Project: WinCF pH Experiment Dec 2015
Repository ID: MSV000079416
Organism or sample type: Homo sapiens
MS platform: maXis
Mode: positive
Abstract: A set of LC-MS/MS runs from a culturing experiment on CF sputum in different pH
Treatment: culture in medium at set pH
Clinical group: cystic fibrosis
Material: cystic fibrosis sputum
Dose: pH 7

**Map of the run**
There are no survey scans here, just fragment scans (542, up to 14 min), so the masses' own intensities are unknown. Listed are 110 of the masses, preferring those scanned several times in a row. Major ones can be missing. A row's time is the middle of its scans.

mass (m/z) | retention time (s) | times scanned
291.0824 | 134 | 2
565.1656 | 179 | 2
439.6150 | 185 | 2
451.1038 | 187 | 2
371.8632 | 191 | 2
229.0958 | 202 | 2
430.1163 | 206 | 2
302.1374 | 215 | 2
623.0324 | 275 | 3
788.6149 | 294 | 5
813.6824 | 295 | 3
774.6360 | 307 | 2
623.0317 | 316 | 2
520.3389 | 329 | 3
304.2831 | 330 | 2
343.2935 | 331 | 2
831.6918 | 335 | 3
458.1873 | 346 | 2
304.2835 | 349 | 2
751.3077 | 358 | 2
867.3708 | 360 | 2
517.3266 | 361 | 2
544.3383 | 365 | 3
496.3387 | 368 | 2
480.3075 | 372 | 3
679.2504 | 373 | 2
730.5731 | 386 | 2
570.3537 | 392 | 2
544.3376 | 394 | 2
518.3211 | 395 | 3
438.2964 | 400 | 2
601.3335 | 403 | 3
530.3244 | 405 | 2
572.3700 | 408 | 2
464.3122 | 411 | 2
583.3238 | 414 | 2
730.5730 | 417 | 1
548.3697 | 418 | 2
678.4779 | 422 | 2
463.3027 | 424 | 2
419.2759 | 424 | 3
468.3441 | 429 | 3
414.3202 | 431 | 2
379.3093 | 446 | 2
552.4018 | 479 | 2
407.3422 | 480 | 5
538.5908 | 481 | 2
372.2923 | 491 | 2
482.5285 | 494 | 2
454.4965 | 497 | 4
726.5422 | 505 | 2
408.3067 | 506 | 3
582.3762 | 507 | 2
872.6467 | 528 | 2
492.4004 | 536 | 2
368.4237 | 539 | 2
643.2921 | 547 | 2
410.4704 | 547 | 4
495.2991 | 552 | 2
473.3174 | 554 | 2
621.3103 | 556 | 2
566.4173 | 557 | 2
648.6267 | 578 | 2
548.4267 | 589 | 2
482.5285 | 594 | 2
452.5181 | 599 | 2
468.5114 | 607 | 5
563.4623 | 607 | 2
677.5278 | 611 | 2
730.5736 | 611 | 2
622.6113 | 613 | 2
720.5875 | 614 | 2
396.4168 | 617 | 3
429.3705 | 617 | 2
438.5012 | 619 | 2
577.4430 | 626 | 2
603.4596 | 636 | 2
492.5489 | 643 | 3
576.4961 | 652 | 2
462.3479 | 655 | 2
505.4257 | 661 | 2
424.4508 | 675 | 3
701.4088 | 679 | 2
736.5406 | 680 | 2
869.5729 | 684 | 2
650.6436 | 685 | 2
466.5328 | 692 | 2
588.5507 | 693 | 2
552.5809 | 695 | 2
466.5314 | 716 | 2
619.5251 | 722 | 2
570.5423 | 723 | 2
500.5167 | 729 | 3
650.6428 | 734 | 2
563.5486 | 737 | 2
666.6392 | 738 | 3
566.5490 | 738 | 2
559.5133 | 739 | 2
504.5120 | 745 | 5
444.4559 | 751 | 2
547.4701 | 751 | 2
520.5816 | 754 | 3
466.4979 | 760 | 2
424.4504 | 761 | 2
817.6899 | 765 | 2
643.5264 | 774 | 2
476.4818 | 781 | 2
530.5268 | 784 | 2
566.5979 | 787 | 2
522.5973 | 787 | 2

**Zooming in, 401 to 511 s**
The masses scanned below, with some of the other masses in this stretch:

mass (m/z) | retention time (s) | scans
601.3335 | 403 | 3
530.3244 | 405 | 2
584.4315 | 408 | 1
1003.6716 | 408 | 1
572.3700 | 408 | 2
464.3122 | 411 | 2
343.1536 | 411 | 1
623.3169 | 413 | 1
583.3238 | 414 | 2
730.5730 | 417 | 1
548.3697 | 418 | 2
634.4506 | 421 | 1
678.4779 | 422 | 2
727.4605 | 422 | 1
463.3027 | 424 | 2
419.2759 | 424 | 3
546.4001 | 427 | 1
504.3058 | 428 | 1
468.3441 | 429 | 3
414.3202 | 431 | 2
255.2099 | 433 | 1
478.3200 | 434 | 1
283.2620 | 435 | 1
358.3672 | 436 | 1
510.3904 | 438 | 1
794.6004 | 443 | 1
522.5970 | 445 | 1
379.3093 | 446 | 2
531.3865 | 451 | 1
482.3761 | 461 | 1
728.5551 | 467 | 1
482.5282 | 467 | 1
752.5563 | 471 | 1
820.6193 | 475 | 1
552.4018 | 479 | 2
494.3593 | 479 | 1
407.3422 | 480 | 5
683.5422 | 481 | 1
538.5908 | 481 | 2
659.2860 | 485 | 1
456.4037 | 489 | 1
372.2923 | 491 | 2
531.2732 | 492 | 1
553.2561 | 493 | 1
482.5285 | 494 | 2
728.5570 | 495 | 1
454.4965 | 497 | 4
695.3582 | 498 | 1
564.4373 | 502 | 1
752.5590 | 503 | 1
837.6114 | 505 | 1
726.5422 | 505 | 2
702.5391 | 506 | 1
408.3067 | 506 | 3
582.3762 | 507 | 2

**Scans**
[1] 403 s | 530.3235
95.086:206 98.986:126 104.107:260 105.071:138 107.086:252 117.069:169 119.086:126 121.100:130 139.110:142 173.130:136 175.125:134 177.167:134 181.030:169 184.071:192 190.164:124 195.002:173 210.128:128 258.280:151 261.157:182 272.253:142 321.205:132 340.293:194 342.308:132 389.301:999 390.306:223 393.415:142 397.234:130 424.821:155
Ion formula probably C27H49NO7P+. This scan alone may not settle the call.
Peaks: 95.086 C7H11+; 104.107 C5H14NO+; 107.086 C8H11+; 117.069 C9H9+; 121.100 C9H13+; 210.128 C15H16N+; 258.280 C16H36NO+; 321.205 C19H29O4+; 389.301 C25H41O3+

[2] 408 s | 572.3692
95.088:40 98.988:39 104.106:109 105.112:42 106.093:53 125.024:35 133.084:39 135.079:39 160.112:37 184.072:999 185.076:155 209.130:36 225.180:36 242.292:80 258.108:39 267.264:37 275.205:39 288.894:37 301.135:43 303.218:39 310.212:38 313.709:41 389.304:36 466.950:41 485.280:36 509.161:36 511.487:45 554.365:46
lysophosphatidylcholine; LPC 22:4; C30H54NO7P; [M+H]+. The chain is known only by its carbons and double bonds.
Peaks: 104.106 C5H14NO+

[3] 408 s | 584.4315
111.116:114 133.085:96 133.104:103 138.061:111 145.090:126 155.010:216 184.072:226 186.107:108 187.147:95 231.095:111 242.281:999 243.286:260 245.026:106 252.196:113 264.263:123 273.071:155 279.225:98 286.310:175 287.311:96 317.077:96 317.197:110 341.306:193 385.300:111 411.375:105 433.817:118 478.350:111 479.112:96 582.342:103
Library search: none. No confident formula. By mass alone: 111.116 C8H15+.

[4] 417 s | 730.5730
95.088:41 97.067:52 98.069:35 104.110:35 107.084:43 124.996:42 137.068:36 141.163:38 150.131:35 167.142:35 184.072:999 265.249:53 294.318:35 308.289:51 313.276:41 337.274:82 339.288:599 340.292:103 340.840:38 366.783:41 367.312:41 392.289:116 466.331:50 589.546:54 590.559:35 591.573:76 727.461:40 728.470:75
Ion formula C41H81NO7P+; adduct and structure open.
Peaks: 337.274 C21H37O3+; 339.288 C21H39O3+; 392.289 C20H43NO4P+

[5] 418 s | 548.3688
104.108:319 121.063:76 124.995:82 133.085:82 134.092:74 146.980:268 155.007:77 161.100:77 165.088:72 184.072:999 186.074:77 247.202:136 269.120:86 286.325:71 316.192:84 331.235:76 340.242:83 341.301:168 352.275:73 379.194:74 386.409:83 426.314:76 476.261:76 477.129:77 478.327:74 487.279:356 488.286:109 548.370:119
A weak lead: LPC 20:2, C28H54NO7P, [M+H]+.
Peaks: 104.108 C5H14NO+; 121.063 C8H9O+; 426.314 C24H45NO3P+; 478.327 C24H49NO6P+ (loss of C4H6O); 488.286 C25H45O7P+•; 548.370 C28H55NO7P+ (precursor)

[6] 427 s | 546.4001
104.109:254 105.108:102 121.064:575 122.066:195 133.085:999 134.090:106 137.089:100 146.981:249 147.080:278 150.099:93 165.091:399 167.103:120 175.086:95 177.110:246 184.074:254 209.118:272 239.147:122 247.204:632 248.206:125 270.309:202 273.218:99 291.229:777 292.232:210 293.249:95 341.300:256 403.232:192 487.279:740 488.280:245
Ion formula C29H56NO8+; adduct and structure open.
Peaks: 121.064 C8H9O+; 147.080 C10H11O+; 165.091 C10H13O2+; 209.118 C12H17O3+; 239.147 C10H23O6+; 247.204 C17H27O+; 291.229 C19H31O2+; 403.232 C20H35O8+

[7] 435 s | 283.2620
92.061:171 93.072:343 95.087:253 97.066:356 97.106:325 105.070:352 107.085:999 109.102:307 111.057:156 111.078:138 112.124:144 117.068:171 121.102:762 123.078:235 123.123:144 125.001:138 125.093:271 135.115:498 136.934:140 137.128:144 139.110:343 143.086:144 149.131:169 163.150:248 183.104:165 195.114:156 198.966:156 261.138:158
Ion formula C18H35O2+; adduct and structure open. Some main peaks are unassigned, so the spectrum may be mixed.

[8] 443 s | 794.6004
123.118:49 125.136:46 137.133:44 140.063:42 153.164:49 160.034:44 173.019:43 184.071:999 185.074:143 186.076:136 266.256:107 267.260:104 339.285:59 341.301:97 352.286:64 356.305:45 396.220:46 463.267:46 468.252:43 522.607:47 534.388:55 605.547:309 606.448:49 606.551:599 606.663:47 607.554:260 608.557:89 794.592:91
Lipid: PC O-38:5 (C46H84NO7P, [M+H]+).
Peaks: 153.164 C11H21+; 173.019 C3H10O6P+; 352.286 C21H38NO3+; 468.252 C24H39NO6P+; 534.388 C28H57NO6P+; 605.547 C39H73O4+; 606.448 C32H65NO7P+

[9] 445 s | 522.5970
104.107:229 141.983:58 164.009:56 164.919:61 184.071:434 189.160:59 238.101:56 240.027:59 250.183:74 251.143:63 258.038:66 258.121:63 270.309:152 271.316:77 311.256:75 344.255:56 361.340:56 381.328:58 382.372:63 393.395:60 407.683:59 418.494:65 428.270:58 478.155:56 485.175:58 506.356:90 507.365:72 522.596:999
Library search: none. No confident formula. By mass alone: 104.107 C5H14NO+.

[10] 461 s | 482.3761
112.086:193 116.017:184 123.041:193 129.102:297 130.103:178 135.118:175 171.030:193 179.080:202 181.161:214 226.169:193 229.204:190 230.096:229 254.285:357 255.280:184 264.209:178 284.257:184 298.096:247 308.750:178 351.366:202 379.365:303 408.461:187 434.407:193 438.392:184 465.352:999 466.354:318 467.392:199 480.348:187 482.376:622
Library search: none. Candidate ion formulas, none certain: C27H52N3O2S+ 0.14. Precursor loses NH3 to 465.352. By mass alone: 129.102 C6H13N2O+, 112.086 C5H10N3+.

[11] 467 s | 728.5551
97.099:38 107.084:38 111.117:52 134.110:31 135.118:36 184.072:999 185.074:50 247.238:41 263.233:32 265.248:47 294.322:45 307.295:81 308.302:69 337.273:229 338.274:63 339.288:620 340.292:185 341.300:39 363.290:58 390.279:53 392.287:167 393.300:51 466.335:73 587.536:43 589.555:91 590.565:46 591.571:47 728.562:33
Ion formula C41H79NO7P+; adduct and structure open.
Peaks: 111.117 C8H15+; 337.273 C21H37O3+; 339.288 C21H39O3+; 390.279 C27H36NO+; 393.300 C24H41O4+; 587.536 C39H71O3+; 589.555 C39H73O3+; 591.571 C39H75O3+; 728.562 C41H79NO7P+ (precursor)

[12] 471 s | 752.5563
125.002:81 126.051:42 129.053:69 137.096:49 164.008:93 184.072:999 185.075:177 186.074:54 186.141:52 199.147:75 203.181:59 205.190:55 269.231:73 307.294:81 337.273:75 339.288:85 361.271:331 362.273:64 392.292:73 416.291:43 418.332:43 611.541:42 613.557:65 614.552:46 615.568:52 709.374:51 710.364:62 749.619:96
Ion formula C43H79NO7P+; adduct and structure open. Class: Glycerophospholipids.
Peaks: 137.096 C9H13O+; 199.147 C15H19+; 337.273 C21H37O3+; 339.288 C21H39O3+; 361.271 C23H37O3+; 416.291 C22H43NO4P+; 418.332 C26H44NO3+; 611.541 C41H71O3+; 613.557 C41H73O3+; 615.568 C41H75O3+

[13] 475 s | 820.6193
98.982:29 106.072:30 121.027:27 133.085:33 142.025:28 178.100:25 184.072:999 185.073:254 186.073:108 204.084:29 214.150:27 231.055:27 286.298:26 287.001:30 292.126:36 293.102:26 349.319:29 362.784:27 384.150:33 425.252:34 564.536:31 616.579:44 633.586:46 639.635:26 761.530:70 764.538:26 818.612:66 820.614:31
[M+H]+ of PC O-40:6, C48H86NO7P (rule-based lipid annotation).

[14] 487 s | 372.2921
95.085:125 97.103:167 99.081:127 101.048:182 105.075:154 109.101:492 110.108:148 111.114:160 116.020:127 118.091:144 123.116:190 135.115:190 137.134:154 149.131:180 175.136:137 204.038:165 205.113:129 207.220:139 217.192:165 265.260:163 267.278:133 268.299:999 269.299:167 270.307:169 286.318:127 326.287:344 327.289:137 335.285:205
Ion formula probably C21H42NO2S+. This scan alone may not settle the call.

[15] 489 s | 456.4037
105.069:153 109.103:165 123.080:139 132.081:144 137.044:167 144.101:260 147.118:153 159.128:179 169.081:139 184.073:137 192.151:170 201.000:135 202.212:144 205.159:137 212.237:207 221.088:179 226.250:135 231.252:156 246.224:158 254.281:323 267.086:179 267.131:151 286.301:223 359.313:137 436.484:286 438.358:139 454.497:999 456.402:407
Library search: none. No confident formula. By mass alone: 132.081 C9H10N+, 123.080 C8H11O+, 105.069 C8H9+.

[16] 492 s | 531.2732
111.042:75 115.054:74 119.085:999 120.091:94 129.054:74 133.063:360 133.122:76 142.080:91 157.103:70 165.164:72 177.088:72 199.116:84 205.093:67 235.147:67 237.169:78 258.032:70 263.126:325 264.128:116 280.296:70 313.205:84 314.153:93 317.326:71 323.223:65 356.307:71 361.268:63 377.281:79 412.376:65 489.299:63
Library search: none. No confident formula. By mass alone: 165.164 C12H21+, 133.122 C7H17O2+, 119.085 C9H11+, 115.054 C9H7+.

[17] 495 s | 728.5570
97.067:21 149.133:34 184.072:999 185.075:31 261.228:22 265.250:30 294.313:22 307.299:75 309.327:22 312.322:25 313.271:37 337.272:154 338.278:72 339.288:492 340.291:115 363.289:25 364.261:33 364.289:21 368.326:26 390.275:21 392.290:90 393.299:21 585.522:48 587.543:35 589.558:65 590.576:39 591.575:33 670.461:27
Ion formula C41H79NO7P+; adduct and structure open. Class: Glycerophospholipids.
Peaks: 307.299 C21H39O+; 337.272 C21H37O3+; 339.288 C21H39O3+; 392.290 C20H43NO4P+; 585.522 C39H69O3+

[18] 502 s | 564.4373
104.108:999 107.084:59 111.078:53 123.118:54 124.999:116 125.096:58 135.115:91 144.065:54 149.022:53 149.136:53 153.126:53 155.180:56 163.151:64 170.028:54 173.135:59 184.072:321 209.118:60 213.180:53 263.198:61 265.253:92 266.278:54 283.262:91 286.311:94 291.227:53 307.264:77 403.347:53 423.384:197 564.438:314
Probably LPC O-22:1, C30H62NO6P, as [M+H]+.
Peaks: 104.108 C5H14NO+; 124.999 C2H6O4P+; 125.096 C8H13O+; 135.115 C10H15+; 144.065 C6H10NO3+; 149.022 C8H5O3+; 153.126 C10H17O+; 263.198 C17H27O2+; 265.253 C18H33O+; 283.262 C18H35O2+; 286.311 C18H40NO+; 307.264 C20H35O2+; 423.384 C27H51O3+; 564.438 C30H63NO6P+ (precursor)

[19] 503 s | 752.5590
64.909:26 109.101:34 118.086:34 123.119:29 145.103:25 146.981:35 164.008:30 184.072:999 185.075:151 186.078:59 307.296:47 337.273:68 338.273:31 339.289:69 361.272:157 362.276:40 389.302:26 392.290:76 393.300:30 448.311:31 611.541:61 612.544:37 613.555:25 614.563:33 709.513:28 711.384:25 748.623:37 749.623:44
Ion formula C43H79NO7P+; adduct and structure open.
Peaks: 337.273 C21H37O3+; 339.289 C21H39O3+; 361.272 C23H37O3+; 392.290 C20H43NO4P+; 611.541 C41H71O3+

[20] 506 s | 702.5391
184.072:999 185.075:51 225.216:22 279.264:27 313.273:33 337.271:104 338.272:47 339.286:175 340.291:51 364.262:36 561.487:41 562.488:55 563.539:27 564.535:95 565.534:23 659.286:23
Ion formula C39H77NO7P+; adduct and structure open.
Peaks: 337.271 C21H37O3+; 339.286 C21H39O3+; 561.487 C36H65O4+; 564.535 C36H70NO3+

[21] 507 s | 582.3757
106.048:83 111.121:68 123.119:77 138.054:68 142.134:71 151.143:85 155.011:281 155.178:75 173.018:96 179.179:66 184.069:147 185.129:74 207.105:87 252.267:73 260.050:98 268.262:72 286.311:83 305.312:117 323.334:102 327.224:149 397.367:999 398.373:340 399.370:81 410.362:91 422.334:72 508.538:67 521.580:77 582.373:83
Ion formula probably C28H57NO9P+. Class: Glycerophospholipids.
Peaks: 106.048 C3H8NO3+; 138.054 C7H8NO2+; 155.011 C3H8O5P+; 155.178 C11H23+; 179.179 C13H23+; 252.267 C17H34N+; 268.262 C17H34NO+; 286.311 C18H40NO+; 397.367 C25H49O3+; 410.362 C25H48NO3+; 582.373 C28H57NO9P+ (precursor)

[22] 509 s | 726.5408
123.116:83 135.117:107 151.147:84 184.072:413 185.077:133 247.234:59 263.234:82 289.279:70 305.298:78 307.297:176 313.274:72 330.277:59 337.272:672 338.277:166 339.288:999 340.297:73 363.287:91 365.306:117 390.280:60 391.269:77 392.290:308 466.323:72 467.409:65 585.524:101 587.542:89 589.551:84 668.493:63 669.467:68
Ion formula C41H77NO7P+; adduct and structure open.
Peaks: 123.116 C9H15+; 135.117 C10H15+; 151.147 C11H19+; 307.297 C21H39O+; 330.277 C22H36NO+; 337.272 C21H37O3+; 339.288 C21H39O3+; 340.297 C24H38N+; 363.287 C23H39O3+; 390.280 C27H36NO+; 392.290 C20H43NO4P+; 467.409 C29H55O4+; 585.524 C39H69O3+; 589.551 C39H73O3+

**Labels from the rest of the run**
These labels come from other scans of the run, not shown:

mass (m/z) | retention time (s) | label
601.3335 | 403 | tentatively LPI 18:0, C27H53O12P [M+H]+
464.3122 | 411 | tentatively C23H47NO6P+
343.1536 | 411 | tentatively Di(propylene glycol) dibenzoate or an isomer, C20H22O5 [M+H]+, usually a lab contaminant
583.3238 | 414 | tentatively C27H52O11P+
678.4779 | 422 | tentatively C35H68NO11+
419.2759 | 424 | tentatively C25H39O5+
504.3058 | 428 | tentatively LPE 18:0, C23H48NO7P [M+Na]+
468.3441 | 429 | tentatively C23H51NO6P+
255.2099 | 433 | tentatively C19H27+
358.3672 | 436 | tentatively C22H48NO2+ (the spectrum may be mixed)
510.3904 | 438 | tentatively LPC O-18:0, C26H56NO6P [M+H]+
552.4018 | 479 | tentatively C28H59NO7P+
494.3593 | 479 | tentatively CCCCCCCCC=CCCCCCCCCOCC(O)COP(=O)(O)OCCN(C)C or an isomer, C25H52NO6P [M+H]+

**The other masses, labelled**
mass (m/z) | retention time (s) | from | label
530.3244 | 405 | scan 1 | tentatively C27H49NO7P+
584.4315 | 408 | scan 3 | unknown
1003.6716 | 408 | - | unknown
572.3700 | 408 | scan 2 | LPC 22:4, C30H54NO7P [M+H]+
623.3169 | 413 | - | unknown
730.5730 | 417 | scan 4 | C41H81NO7P+
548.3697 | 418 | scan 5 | tentatively LPC 20:2, C28H54NO7P [M+H]+
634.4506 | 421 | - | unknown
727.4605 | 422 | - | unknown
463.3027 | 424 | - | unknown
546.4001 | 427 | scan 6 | C29H56NO8+
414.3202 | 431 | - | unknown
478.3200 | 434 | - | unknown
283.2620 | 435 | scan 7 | probably C18H35O2+ (the spectrum may be mixed)
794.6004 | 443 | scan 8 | PC O-38:5, C46H84NO7P [M+H]+
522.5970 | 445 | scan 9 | unknown
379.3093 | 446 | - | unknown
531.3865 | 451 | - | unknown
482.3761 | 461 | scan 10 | unknown
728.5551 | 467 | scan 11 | C41H79NO7P+
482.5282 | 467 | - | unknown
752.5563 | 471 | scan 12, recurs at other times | C43H79NO7P+ (perhaps background, or a peak's tail)
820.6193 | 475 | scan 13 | PC O-40:6, C48H86NO7P [M+H]+
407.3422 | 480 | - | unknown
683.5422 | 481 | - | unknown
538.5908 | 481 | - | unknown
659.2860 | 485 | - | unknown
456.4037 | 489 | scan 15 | unknown
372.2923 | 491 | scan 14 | tentatively C21H42NO2S+
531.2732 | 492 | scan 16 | unknown
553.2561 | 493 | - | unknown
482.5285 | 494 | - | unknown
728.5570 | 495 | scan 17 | C41H79NO7P+
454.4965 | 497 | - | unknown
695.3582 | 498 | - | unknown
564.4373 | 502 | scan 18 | likely LPC O-22:1, C30H62NO6P [M+H]+
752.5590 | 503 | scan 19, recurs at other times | C43H79NO7P+ (perhaps background, or a peak's tail)
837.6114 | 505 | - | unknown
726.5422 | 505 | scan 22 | C41H77NO7P+
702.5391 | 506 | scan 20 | C39H77NO7P+
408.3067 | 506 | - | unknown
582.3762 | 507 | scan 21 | tentatively C28H57NO9P+